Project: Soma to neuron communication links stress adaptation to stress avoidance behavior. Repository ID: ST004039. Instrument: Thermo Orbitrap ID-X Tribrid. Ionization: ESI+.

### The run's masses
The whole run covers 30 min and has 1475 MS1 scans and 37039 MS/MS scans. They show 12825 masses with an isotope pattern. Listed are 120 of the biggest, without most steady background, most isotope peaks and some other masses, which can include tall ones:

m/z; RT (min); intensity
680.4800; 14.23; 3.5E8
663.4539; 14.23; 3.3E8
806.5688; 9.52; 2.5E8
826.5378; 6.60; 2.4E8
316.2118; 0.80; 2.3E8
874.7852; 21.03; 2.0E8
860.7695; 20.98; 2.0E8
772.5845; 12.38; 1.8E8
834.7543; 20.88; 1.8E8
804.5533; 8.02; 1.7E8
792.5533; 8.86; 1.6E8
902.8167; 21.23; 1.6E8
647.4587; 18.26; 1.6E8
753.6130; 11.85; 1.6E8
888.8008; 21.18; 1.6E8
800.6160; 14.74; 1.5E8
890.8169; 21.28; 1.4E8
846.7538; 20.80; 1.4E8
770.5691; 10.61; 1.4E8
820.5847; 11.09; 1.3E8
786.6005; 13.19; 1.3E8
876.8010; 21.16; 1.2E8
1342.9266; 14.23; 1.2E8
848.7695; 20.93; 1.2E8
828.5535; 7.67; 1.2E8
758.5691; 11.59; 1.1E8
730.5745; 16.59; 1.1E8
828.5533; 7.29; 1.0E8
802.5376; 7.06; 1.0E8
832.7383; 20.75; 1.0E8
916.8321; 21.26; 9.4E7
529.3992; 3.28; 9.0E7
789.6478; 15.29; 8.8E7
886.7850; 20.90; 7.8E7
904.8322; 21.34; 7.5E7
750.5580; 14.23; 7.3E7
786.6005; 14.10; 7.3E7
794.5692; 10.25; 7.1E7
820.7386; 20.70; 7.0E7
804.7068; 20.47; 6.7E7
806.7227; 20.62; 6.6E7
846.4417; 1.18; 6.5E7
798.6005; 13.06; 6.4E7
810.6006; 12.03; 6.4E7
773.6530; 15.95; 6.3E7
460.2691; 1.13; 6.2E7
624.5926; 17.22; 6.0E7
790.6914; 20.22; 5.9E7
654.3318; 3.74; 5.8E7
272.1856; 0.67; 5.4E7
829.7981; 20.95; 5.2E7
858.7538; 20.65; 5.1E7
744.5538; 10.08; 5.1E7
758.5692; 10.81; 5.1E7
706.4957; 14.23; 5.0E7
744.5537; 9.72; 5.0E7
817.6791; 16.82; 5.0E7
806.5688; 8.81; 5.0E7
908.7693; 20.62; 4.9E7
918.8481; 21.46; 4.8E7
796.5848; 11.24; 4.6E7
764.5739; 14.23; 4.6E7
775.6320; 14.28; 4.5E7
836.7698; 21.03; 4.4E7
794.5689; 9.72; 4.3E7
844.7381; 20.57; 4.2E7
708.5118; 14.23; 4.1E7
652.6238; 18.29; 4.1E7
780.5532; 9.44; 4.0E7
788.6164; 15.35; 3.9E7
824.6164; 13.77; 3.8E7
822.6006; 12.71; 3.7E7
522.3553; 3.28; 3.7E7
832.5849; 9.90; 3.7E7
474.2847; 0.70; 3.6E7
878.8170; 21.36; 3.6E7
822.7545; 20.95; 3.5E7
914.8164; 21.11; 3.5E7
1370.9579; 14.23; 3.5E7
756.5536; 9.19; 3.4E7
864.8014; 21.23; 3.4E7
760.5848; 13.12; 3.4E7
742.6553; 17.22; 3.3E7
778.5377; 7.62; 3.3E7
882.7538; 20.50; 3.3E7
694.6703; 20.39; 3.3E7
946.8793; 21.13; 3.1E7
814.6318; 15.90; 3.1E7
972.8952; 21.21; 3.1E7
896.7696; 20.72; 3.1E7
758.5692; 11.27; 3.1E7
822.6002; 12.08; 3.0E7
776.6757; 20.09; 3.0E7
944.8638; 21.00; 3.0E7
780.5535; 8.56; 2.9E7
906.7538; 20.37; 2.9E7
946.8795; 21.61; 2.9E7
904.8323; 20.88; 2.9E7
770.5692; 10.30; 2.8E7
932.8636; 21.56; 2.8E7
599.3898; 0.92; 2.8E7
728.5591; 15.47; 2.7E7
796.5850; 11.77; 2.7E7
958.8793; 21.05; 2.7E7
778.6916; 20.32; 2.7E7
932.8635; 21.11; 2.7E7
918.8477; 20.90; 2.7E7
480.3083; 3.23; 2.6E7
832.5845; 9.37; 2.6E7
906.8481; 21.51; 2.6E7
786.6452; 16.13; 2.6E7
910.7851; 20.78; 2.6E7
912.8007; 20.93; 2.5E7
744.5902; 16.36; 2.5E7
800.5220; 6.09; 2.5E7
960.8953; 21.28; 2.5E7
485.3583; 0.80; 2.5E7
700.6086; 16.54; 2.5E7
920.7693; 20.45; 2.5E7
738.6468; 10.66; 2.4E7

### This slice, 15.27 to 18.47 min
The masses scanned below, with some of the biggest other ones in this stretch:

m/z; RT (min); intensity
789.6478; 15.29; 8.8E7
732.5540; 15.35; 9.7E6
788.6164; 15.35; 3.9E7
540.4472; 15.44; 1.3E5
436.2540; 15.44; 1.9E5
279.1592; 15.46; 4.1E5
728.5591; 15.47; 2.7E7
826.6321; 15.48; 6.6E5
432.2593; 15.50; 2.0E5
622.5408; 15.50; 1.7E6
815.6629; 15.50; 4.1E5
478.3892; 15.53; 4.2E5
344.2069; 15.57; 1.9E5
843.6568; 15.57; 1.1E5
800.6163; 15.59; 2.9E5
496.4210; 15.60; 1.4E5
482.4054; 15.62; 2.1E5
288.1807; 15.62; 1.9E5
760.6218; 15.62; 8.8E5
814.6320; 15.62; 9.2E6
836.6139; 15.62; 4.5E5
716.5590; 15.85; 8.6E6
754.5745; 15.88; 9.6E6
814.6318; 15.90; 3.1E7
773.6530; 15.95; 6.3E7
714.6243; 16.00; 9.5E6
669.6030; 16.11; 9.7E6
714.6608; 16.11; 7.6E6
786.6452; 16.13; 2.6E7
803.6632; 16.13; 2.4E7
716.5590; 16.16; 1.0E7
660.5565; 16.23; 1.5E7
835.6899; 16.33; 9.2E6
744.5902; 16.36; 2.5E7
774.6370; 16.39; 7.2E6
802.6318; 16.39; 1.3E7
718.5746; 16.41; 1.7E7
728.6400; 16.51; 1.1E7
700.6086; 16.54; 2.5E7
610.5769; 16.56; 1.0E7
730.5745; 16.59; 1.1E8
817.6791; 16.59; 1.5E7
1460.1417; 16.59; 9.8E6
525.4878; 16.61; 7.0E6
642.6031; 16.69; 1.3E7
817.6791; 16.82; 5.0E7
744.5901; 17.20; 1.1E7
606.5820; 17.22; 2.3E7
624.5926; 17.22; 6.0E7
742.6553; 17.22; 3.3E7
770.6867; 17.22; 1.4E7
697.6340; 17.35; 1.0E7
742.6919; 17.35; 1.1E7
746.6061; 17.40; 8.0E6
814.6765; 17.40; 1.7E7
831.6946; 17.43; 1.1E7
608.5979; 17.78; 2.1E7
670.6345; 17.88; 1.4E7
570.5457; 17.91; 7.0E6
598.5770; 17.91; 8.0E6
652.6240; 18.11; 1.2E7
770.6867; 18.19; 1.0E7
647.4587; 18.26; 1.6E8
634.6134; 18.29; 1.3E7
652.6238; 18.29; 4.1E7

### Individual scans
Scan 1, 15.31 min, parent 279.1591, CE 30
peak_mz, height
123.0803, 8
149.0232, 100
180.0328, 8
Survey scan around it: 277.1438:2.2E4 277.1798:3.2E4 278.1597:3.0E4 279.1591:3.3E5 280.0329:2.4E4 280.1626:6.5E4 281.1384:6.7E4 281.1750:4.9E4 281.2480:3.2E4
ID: Ion C16H23O4+, likely [M+H]+ of C16H22O4; structure open.
Chance of each structure for C16H22O4 [M+H]+:
- Dibutyl phthalate, CCCCOC(=O)c1ccccc1C(=O)OCCCC: 26%
- Octyl hydrogen phthalate, CCCCCCCCOC(=O)c1ccccc1C(=O)O: 5%
- Diisobutyl phthalate, CC(C)COC(=O)c1ccccc1C(=O)OCC(C)C: 5%
- not listed: 64%
Peak assignments:
- m/z 149.0232 C8H5O3+
- m/z 123.0803 C8H11O+

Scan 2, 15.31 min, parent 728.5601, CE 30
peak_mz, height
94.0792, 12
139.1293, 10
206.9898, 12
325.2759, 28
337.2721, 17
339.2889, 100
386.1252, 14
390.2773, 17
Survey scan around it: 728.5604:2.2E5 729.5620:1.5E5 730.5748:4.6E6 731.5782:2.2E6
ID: Ion C41H79NO7P+, likely [M+H]+ of C41H78NO7P; structure open.
Peak assignments:
- m/z 390.2773 C20H41NO4P+
- m/z 339.2889 C21H39O3+
- m/z 325.2759 C23H35N+•

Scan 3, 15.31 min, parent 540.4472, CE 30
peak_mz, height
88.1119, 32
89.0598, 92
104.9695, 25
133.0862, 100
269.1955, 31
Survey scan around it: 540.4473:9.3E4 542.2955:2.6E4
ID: Ion formula probably C28H62NO8+.

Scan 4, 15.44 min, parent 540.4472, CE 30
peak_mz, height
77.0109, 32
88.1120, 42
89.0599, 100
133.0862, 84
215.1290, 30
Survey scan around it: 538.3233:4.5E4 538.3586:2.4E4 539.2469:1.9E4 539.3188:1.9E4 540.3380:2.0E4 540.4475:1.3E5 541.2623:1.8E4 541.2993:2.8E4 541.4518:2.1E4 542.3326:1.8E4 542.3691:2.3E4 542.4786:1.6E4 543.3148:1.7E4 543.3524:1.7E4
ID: Composition C28H62NO8+; not identified further. This scan alone may not settle the call.

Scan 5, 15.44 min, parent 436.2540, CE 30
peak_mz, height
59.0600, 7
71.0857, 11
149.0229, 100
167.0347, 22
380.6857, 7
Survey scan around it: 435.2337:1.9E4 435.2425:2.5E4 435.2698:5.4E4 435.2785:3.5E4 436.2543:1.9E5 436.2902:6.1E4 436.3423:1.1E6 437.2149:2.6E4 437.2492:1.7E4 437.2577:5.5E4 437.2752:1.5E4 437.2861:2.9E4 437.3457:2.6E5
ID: Small ions: 71.0857 C5H11+, 59.0600 C2H7N2+. No confident formula. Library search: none. The spectrum may be mixed.

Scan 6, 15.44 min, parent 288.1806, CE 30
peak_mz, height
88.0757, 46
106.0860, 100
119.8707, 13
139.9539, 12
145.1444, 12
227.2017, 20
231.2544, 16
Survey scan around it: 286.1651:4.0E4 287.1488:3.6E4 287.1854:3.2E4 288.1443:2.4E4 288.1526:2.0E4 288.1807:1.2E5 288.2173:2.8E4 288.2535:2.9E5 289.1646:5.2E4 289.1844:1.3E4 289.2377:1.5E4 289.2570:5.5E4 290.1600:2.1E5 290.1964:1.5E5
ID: Composition C14H26NO5+; not identified further. This scan alone may not settle the call. The spectrum may be mixed.
Peak assignments:
- m/z 106.0860 C4H12NO2+
- m/z 88.0757 C4H10NO+

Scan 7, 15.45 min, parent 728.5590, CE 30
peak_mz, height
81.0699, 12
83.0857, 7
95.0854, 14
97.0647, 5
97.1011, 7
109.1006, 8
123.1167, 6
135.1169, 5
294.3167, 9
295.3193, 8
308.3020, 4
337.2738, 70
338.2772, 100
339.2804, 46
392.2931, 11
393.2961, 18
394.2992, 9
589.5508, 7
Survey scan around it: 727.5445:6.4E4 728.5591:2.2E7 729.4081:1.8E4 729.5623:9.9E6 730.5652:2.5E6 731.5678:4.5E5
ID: Composition C41H79NO7P+; not identified further. Likely class: Glycerophospholipids.
Peak assignments:
- m/z 392.2931 C27H38NO+
- m/z 337.2738 C21H37O3+
- m/z 135.1169 C10H15+
- m/z 123.1167 C9H15+
- m/z 109.1006 C8H13+
- m/z 97.1011 C7H13+
- m/z 97.0647 C6H9O+
- m/z 95.0854 C7H11+
- m/z 83.0857 C6H11+
- m/z 81.0699 C6H9+

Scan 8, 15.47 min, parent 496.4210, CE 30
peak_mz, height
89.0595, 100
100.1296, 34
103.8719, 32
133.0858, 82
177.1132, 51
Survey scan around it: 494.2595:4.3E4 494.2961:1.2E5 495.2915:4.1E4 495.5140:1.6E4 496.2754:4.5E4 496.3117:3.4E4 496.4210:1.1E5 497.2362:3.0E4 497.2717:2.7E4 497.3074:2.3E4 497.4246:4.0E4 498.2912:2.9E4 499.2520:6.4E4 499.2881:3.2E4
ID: Ion C26H58NO7+, likely [M+NH4]+ of C26H54O7; structure open. This scan alone may not settle the call.
Chance of each structure for C26H54O7 [M+NH4]+:
- 3,6,9,12,15,18-Hexaoxadotriacontan-1-ol, CCCCCCCCCCCCCCOCCOCCOCCOCCOCCOCCO: 28%
- CCCCCCCCCCCCC(C)OCCOCCOCCOCCOCCOCCO (in silico): 5%
- not listed: 67%

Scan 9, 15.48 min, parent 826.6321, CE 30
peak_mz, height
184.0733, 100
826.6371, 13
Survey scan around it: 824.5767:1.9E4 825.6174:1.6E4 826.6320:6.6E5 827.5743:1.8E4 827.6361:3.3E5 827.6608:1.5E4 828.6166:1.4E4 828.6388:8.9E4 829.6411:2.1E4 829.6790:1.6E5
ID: Ion formula probably C45H90NNaO8P+. This ion alone may not settle the call.

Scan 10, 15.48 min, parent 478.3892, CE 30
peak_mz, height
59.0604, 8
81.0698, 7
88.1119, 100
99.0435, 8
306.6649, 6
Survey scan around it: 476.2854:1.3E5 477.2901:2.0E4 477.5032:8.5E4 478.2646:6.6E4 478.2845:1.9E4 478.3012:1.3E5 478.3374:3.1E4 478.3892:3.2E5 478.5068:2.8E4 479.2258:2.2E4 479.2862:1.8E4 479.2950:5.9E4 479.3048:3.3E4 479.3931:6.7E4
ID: Ion formula probably C29H52NO4+.
Peak assignments:
- m/z 99.0435 C5H7O2+
- m/z 88.1119 C5H14N+
- m/z 81.0698 C6H9+

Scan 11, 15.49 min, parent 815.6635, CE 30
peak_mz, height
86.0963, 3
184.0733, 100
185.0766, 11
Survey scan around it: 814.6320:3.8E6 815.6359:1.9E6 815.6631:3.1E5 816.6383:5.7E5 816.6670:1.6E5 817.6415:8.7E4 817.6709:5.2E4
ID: Tentatively the lipid PC O-38:3 (C46H88NO7P, [M+NH4]+). The spectrum may be mixed.
Peak assignments:
- m/z 184.0733 C5H15NO4P+

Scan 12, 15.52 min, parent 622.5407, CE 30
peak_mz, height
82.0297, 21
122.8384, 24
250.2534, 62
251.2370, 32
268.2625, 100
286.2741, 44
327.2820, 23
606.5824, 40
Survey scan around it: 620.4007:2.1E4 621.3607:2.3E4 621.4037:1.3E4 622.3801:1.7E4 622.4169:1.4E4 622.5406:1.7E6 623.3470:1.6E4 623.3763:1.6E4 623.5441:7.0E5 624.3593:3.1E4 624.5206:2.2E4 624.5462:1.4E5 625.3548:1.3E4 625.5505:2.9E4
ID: Tentatively the lipid Cer 38:3;O4 (C38H71NO5, [M+H]+).
Peak assignments:
- m/z 286.2741 C17H36NO2+
- m/z 268.2625 C17H34NO+
- m/z 251.2370 C17H31O+
- m/z 250.2534 C17H32N+

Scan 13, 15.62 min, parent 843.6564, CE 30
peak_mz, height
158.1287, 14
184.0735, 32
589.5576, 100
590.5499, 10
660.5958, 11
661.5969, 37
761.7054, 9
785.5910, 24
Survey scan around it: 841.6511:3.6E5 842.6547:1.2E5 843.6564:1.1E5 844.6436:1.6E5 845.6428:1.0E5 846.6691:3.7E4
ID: Composition C45H93N2NaO8P+; not identified further. This ion alone may not settle the call.

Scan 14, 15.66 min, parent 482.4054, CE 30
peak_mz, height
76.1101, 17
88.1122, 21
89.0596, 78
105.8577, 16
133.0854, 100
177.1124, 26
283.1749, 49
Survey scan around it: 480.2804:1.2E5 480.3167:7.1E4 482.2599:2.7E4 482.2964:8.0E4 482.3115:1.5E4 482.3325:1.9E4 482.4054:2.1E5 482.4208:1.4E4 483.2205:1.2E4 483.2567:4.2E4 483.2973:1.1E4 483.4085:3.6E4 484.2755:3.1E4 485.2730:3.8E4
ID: Composition C25H56NO7+; not identified further.
Peak assignments:
- m/z 283.1749 C12H27O7+

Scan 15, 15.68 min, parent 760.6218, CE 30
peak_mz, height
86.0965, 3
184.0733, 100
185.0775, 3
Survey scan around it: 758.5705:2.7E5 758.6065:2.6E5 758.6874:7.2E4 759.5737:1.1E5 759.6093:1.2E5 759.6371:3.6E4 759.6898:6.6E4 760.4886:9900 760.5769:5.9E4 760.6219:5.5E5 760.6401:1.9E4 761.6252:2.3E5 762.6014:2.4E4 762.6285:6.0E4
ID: ether phosphatidylcholine; PC O-35:1; C43H86NO7P; [M+H]+.
Peak assignments:
- m/z 184.0733 C5H15NO4P+

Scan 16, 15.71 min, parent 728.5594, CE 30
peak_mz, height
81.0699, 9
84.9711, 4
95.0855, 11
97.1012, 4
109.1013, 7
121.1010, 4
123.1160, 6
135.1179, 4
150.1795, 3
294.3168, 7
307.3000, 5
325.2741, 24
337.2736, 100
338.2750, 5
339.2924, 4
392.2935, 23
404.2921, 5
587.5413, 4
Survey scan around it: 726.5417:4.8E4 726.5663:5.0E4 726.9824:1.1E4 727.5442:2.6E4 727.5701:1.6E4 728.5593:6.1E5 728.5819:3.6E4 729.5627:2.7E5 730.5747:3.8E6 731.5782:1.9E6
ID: Composition C41H79NO7P+; not identified further. Likely class: Glycerophospholipids.
Peak assignments:
- m/z 404.2921 C21H43NO4P+
- m/z 392.2935 C27H38NO+
- m/z 337.2736 C21H37O3+
- m/z 325.2741 C20H37O3+
- m/z 307.3000 C21H39O+
- m/z 123.1160 C9H15+
- m/z 121.1010 C9H13+
- m/z 109.1013 C8H13+
- m/z 95.0855 C7H11+
- m/z 81.0699 C6H9+

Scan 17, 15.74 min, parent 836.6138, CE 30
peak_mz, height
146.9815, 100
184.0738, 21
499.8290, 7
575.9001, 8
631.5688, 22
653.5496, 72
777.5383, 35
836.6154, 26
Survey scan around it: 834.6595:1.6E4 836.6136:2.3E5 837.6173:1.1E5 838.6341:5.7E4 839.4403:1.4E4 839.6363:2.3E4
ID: [M+Na]+ of PC 38:2, C46H88NO8P. This ion alone may not settle the call.
Peak assignments:
- m/z 836.6154 precursor
- m/z 777.5383 C43H79NaO8P+
- m/z 653.5496 C43H73O4+
- m/z 631.5688 C44H73NO+•
- m/z 146.9815 C2H5NaO4P+

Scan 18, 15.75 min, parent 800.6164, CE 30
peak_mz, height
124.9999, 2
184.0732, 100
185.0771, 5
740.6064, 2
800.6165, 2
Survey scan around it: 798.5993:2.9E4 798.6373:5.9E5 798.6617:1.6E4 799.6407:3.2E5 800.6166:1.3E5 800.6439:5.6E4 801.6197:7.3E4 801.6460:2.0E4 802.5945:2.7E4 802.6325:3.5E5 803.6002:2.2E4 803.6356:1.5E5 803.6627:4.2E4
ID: Composition C45H87NO8P+; not identified further.
Peak assignments:
- m/z 800.6165 precursor
- m/z 184.0732 C5H15NO4P+

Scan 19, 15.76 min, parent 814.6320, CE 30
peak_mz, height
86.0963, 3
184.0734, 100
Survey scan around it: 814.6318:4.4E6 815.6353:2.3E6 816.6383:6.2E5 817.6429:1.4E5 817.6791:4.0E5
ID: Ion C46H89NO8P+, likely [M+H]+ of C46H88NO8P; structure open. Likely class: Glycerophospholipids.
Peak assignments:
- m/z 184.0734 C5H15NO4P+

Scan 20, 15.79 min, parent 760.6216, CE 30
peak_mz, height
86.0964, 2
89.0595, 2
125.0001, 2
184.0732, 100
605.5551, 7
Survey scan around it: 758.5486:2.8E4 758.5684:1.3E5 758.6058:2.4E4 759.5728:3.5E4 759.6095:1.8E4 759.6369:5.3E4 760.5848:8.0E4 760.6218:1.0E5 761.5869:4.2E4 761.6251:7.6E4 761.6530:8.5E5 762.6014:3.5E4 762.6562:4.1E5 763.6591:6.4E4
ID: [M+H]+ of PC O-35:1, C43H86NO7P (rule-based lipid annotation).
Peak assignments:
- m/z 184.0732 C5H15NO4P+

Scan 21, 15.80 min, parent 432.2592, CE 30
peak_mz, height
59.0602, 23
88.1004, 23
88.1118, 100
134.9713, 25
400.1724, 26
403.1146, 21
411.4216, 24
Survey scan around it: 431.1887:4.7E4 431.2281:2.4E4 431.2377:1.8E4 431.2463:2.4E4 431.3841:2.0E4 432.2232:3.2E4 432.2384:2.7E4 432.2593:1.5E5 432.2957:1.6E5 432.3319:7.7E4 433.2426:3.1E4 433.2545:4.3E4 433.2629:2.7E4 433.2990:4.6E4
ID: Small ions: 88.1118 C5H14N+, 59.0602 C2H7N2+. No confident formula. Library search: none. The spectrum may be mixed.

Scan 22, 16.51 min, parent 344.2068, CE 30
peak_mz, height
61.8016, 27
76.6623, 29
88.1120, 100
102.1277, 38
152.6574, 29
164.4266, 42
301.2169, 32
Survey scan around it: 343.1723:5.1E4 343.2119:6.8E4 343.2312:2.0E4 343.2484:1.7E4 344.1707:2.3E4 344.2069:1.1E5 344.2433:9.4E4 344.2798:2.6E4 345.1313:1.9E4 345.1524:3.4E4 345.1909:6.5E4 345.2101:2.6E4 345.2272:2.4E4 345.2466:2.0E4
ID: Ion formula probably C17H30NO6+. This ion alone may not settle the call. Much of the strong signal is not assigned to this ion. The spectrum may be mixed.

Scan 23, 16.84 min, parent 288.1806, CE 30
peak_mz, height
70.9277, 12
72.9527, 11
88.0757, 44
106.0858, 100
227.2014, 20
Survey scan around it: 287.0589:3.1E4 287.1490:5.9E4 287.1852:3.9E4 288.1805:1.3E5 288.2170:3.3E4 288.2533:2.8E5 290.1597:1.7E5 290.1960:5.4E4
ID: Composition C14H26NO5+; not identified further. This scan alone may not settle the call. The spectrum may be mixed.
Peak assignments:
- m/z 106.0858 C4H12NO2+
- m/z 88.0757 C4H10NO+

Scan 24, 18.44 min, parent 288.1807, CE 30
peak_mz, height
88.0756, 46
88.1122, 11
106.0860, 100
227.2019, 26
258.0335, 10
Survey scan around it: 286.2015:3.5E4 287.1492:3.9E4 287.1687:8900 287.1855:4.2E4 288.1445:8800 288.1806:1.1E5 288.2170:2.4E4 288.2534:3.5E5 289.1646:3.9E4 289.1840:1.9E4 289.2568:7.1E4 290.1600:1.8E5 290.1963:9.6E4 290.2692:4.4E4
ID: Candidate ion formulas, none certain: C14H26NO5+, score 0.81. If C14H26NO5+: fragment formulas: 106.0860 C4H12NO2+, 88.1122 C5H14N+, 88.0756 C4H10NO+. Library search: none. The spectrum may be mixed.

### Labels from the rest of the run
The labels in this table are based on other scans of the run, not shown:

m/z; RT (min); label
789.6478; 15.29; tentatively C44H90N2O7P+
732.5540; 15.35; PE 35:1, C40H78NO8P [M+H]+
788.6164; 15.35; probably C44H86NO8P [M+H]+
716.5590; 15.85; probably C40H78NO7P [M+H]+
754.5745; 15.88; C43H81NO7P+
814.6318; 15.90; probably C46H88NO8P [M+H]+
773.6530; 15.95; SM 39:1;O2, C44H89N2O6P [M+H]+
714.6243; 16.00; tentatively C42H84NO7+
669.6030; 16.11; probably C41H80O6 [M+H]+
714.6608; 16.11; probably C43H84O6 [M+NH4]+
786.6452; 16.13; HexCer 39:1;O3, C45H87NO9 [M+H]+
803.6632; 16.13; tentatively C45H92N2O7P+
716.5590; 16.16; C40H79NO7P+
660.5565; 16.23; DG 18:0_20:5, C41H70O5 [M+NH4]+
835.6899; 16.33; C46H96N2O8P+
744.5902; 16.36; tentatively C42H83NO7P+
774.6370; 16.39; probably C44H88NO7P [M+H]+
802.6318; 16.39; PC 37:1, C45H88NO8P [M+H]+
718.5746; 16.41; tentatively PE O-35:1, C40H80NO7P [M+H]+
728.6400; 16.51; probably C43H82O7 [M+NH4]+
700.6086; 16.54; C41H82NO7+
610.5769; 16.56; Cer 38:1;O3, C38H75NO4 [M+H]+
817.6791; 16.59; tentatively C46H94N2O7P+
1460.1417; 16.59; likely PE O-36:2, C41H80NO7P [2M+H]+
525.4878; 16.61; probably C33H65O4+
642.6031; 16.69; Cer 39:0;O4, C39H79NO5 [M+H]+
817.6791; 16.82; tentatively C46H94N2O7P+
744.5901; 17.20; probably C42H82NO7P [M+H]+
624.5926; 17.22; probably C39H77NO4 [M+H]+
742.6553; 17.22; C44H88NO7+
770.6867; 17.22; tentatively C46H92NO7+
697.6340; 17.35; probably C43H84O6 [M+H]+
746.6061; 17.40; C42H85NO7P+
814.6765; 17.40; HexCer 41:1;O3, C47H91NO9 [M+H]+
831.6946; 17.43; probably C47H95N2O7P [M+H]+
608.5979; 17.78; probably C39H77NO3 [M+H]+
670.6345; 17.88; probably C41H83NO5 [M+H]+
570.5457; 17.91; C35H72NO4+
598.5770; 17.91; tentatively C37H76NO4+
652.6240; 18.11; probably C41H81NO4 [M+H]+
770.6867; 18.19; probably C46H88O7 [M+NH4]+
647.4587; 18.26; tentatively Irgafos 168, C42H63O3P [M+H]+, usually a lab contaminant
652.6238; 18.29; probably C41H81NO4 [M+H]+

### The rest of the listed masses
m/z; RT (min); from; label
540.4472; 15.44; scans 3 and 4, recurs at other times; tentatively C28H62NO8+ (perhaps background, or a peak's tail)
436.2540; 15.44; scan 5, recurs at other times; unassigned (perhaps background, or a peak's tail)
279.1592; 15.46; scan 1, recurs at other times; probably C16H22O4 [M+H]+ (perhaps background, or a peak's tail)
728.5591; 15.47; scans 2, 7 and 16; probably C41H78NO7P [M+H]+
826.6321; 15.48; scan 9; tentatively C45H90NNaO8P+
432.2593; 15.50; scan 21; unassigned
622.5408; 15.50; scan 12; tentatively Cer 38:3;O4, C38H71NO5 [M+H]+
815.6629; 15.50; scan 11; tentatively PC O-38:3, C46H88NO7P [M+NH4]+ (the spectrum may be mixed)
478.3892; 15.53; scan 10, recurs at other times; tentatively C29H52NO4+ (perhaps background, or a peak's tail)
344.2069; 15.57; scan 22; tentatively C17H30NO6+ (the spectrum may be mixed)
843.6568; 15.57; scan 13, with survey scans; probably an isotope peak of 840.6481, and not the ion that its scan alone suggests
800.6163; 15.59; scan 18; C45H87NO8P+
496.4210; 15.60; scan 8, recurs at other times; probably C26H54O7 [M+NH4]+ (perhaps background, or a peak's tail)
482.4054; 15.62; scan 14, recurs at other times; C25H56NO7+ (perhaps background, or a peak's tail)
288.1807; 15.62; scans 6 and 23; probably C14H26NO5+ (the spectrum may be mixed)
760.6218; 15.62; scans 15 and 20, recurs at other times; PC O-35:1, C43H86NO7P [M+H]+ (perhaps background, or a peak's tail)
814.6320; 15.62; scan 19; probably C46H88NO8P [M+H]+
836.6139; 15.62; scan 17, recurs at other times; likely PC 38:2, C46H88NO8P [M+Na]+ (perhaps background, or a peak's tail)
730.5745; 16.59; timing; probably [M+H]+ of the molecule that gives 1460.1417 (likely PE O-36:2)
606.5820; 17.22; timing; probably [M+H-H2O]+ of the molecule that gives 624.5926 (C39H77NO4)
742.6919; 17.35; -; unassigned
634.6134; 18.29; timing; probably [M+H-H2O]+ of the molecule that gives 652.6238 (C41H81NO4)

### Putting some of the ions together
- At 16.59 min, 2 masses probably come from one molecule, likely PE O-36:2 (C41H80NO7P): 1460.1417 [2M+H]+ and 730.5745 [M+H]+.
- At 17.22 min, 2 masses probably come from one molecule, C39H77NO4: 624.5926 [M+H]+ and 606.5820 [M+H-H2O]+.
- At 18.29 min, 2 masses probably come from one molecule, C41H81NO4: 652.6238 [M+H]+ and 634.6134 [M+H-H2O]+.